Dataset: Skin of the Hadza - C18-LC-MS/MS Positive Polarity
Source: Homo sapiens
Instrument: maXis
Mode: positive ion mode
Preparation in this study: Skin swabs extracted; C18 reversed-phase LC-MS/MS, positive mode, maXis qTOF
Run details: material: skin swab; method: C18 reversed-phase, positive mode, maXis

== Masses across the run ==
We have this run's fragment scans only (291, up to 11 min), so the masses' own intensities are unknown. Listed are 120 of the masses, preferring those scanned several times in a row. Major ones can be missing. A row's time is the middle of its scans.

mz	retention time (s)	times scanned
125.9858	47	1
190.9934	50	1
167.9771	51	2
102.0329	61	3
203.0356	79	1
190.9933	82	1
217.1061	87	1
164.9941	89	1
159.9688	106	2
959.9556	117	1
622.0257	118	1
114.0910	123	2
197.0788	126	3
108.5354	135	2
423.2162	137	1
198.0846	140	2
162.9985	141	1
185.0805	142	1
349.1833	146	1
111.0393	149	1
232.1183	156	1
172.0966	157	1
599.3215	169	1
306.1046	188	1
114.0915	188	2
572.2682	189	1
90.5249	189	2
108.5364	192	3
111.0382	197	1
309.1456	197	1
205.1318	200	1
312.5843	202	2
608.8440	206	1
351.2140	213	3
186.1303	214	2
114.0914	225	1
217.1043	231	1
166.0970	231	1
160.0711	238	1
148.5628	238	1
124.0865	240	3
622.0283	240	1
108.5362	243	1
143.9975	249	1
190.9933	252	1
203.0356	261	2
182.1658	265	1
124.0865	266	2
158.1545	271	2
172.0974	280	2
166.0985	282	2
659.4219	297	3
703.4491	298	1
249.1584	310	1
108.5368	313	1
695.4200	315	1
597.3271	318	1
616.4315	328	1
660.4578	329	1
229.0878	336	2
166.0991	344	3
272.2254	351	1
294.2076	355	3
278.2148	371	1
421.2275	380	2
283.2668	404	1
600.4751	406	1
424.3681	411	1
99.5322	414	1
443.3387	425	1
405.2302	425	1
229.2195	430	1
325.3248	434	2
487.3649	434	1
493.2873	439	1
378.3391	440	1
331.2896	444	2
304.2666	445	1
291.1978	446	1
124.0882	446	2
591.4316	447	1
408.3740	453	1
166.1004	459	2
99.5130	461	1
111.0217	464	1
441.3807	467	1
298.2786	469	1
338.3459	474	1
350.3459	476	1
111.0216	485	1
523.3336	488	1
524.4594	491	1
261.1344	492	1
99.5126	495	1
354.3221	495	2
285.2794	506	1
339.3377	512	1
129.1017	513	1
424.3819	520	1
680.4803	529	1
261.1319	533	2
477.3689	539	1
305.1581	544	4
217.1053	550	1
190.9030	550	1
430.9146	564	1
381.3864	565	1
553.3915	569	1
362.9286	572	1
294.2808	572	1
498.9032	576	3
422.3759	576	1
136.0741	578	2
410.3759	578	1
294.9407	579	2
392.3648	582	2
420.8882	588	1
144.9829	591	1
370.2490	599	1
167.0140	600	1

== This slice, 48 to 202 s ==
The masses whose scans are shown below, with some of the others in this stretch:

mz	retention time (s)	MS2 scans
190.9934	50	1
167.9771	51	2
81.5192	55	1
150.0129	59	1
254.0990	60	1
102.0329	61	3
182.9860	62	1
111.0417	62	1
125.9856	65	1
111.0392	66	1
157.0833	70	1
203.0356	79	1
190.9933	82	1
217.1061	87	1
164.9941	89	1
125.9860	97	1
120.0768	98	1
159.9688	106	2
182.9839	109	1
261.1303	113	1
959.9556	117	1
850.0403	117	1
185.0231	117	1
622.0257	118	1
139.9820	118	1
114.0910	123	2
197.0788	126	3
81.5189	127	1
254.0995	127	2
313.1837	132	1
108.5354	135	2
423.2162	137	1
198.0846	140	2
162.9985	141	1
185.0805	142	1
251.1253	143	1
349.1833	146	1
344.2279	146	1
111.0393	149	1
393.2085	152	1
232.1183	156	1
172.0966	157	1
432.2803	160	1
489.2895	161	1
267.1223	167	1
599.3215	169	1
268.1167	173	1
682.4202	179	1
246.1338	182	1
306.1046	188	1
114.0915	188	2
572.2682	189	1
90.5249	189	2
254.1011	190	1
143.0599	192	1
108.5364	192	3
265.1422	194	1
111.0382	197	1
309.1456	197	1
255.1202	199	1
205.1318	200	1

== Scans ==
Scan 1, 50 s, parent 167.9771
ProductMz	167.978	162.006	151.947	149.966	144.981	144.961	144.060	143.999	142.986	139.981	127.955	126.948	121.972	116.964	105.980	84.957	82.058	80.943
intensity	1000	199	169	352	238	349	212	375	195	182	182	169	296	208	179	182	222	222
Precursor loses H2O to 149.966, CO to 139.981, CH2O2 to 121.972.

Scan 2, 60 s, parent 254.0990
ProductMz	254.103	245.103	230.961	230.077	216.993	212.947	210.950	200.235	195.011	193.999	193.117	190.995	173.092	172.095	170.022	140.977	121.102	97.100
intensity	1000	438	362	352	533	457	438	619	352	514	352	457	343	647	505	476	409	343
Ion formula probably C10H17NNaO5+. This spectrum alone may not be enough to confirm it. Some main peaks are unassigned, so the spectrum may be mixed.

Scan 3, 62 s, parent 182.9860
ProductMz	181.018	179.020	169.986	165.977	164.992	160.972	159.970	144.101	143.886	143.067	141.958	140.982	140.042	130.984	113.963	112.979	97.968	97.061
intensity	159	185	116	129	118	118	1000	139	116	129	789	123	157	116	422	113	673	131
Reads as inorganic or metal-containing ion. This scan alone may not settle the call.

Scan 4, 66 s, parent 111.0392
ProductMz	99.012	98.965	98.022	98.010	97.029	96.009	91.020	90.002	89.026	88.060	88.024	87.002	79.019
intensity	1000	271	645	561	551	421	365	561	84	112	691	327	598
Not annotated.

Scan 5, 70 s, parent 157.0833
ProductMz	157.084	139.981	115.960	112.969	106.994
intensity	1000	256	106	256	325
Ion formula probably C6H14NaO3+. Another ion of the same compound would help confirm this.

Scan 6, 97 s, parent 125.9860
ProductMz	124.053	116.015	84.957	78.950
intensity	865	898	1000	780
Reads as inorganic or metal-containing ion. This scan alone may not settle the call.

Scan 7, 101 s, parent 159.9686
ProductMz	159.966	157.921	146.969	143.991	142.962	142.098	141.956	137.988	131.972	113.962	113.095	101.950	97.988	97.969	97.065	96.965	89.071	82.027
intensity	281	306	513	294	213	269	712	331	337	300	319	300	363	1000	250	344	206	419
Precursor loses CH2O2 to 113.962.

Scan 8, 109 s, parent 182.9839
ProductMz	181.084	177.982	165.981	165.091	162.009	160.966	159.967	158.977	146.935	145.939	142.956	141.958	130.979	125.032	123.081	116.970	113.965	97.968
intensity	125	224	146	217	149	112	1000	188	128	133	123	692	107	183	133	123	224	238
Reads as inorganic or metal-containing ion. This scan alone may not settle the call.

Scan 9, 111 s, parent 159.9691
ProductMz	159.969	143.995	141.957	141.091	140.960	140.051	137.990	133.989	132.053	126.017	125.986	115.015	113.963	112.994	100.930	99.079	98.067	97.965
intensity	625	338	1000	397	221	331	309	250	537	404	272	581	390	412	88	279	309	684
Precursor loses H2O to 141.957, CH2O2 to 113.963.

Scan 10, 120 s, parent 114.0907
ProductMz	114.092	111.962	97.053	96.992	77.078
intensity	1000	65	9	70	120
Ion formula C6H12NO+; adduct and structure open. This scan alone may not settle the call.

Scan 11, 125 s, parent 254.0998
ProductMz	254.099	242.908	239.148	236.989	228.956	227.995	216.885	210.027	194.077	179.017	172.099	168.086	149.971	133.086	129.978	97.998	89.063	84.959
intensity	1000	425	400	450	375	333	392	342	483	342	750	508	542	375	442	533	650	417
Ion formula probably C10H17NNaO5+. Another ion of the same compound would help confirm this. Some main peaks are unassigned, so the spectrum may be mixed.

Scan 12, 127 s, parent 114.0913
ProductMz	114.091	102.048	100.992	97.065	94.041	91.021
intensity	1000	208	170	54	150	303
Ion formula probably C6H12NO+.

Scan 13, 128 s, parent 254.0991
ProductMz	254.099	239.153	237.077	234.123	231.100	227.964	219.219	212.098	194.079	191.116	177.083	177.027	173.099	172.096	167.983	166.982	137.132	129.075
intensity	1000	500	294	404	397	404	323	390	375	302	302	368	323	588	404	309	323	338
Ion formula probably C10H17NNaO5+. Another ion of the same compound would help confirm this. Some main peaks are unassigned, so the spectrum may be mixed.

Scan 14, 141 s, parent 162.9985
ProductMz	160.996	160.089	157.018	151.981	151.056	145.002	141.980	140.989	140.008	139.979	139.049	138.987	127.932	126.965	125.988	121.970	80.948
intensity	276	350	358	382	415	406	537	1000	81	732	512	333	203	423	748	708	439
Reads as inorganic or metal-containing ion. This scan alone may not settle the call.

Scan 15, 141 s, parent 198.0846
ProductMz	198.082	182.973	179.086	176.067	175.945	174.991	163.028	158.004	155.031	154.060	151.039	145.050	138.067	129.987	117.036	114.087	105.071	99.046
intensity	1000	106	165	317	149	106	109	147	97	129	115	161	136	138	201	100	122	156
Unassigned.

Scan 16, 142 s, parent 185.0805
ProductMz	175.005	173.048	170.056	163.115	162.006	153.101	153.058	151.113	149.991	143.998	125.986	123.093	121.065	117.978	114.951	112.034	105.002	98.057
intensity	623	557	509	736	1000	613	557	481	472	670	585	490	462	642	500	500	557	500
Ion formula probably C9H13O4+. This scan alone may not settle the call. Some main peaks are unassigned, so the spectrum may be mixed.

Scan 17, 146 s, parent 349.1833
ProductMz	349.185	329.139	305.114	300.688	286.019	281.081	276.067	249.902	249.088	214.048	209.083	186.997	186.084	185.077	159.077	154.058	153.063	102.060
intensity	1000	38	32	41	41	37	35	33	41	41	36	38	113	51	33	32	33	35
Ion formula probably C14H30NaO8+. Another ion of the same compound would help confirm this.

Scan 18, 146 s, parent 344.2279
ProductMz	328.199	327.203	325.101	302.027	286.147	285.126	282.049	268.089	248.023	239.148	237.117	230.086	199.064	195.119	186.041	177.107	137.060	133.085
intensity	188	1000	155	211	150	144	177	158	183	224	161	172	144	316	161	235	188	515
Precursor loses NH3 to 327.203.

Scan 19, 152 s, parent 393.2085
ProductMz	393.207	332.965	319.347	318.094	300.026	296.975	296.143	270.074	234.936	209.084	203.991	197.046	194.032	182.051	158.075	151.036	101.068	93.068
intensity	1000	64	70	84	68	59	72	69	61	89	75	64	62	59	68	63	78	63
Ion formula probably C16H34NaO9+. Another ion of the same compound would help confirm this.

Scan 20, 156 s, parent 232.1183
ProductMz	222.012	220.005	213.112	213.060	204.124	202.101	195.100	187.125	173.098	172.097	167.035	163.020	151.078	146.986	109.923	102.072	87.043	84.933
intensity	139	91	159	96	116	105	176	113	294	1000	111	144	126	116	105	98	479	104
Ion formula probably C10H18NO5+. Some main peaks are unassigned, so the spectrum may be mixed.

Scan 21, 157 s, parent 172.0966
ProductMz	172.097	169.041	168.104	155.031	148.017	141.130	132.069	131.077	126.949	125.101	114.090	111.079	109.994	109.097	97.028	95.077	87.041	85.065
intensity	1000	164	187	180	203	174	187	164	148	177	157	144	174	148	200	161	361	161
Ion formula probably C8H14NO3+. This scan alone may not settle the call. Some main peaks are unassigned, so the spectrum may be mixed.

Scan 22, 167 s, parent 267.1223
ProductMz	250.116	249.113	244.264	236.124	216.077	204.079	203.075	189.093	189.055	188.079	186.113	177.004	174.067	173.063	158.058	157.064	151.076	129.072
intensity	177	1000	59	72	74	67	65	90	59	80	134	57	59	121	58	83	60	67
Ion formula probably C14H19O5+.
Fragment ions:
- 249.113: C14H17O4+ (loss of H2O)
- 189.055: C11H9O3+
- 151.076: C9H11O2+

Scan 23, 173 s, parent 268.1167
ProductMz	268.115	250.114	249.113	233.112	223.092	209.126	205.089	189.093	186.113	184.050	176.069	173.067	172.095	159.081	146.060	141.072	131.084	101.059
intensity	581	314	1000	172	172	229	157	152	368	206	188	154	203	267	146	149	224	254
Ion formula probably C11H19NNaO5+. Another ion of the same compound would help confirm this.

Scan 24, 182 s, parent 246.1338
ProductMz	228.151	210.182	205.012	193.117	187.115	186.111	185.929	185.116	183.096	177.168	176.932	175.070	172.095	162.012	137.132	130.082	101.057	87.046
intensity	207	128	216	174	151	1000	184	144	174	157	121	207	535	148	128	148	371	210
Ion formula probably C11H20NO5+. This scan alone may not settle the call. Some main peaks are unassigned, so the spectrum may be mixed.

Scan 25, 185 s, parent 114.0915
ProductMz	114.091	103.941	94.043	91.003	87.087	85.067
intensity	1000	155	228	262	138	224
Ion formula C6H12NO+; adduct and structure open.

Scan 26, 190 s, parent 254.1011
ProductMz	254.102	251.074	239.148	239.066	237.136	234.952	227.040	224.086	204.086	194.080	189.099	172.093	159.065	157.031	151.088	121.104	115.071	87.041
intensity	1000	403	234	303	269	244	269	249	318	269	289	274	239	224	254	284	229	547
Ion formula probably C10H17NNaO5+. Another ion of the same compound would help confirm this. Some main peaks are unassigned, so the spectrum may be mixed.

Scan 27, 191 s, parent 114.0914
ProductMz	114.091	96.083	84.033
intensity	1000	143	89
Ion formula C6H12NO+; adduct and structure open. This scan alone may not settle the call.

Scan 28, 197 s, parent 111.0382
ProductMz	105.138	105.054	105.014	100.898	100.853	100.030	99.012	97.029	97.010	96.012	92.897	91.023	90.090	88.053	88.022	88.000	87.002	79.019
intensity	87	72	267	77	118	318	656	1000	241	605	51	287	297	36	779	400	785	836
Unassigned.

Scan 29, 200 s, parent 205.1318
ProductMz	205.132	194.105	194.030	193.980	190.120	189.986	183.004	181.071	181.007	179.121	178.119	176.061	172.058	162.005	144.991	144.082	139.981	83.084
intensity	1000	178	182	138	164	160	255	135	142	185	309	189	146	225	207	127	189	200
Ion formula C10H18N2NaO+; adduct and structure open. Another ion of the same compound would help confirm this. Some main peaks are unassigned, so the spectrum may be mixed.

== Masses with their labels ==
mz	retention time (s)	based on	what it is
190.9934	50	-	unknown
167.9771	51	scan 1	unknown
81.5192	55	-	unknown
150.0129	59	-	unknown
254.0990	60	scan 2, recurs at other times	tentatively C10H17NNaO5+ (the spectrum may be mixed) (perhaps background, or a peak's tail)
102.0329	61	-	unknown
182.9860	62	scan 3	probably an inorganic or metal-containing ion
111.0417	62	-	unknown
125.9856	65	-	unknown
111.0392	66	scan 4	unknown
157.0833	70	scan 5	tentatively C6H14NaO3+
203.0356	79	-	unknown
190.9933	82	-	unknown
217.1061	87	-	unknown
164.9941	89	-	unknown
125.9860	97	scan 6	probably an inorganic or metal-containing ion
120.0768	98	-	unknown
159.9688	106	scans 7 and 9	unknown
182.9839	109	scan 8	probably an inorganic or metal-containing ion
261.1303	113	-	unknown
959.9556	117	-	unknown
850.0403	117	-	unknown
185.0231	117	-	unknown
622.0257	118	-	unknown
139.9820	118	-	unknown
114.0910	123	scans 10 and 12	probably C6H12NO+
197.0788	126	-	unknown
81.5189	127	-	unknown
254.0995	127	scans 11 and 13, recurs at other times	tentatively C10H17NNaO5+ (the spectrum may be mixed) (perhaps background, or a peak's tail)
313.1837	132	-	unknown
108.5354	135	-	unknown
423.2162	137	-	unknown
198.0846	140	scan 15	unknown
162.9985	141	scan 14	probably an inorganic or metal-containing ion
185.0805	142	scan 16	tentatively C9H13O4+ (the spectrum may be mixed)
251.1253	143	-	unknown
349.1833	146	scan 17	tentatively C14H30NaO8+
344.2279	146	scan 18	unknown
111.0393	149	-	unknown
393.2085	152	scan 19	tentatively C16H34NaO9+
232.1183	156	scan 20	tentatively C10H18NO5+ (the spectrum may be mixed)
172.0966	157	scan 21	tentatively C8H14NO3+ (the spectrum may be mixed)
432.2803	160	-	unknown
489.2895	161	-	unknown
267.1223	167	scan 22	tentatively C14H19O5+
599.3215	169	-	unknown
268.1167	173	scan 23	tentatively C11H19NNaO5+
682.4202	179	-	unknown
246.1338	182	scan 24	tentatively C11H20NO5+ (the spectrum may be mixed)
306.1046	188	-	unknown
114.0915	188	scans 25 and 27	probably C6H12NO+
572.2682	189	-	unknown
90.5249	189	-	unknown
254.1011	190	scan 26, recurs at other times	tentatively C10H17NNaO5+ (the spectrum may be mixed) (perhaps background, or a peak's tail)
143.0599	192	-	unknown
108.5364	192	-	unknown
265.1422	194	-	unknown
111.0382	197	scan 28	unknown
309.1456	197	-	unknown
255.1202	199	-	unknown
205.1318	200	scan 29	probably C10H18N2NaO+ (the spectrum may be mixed)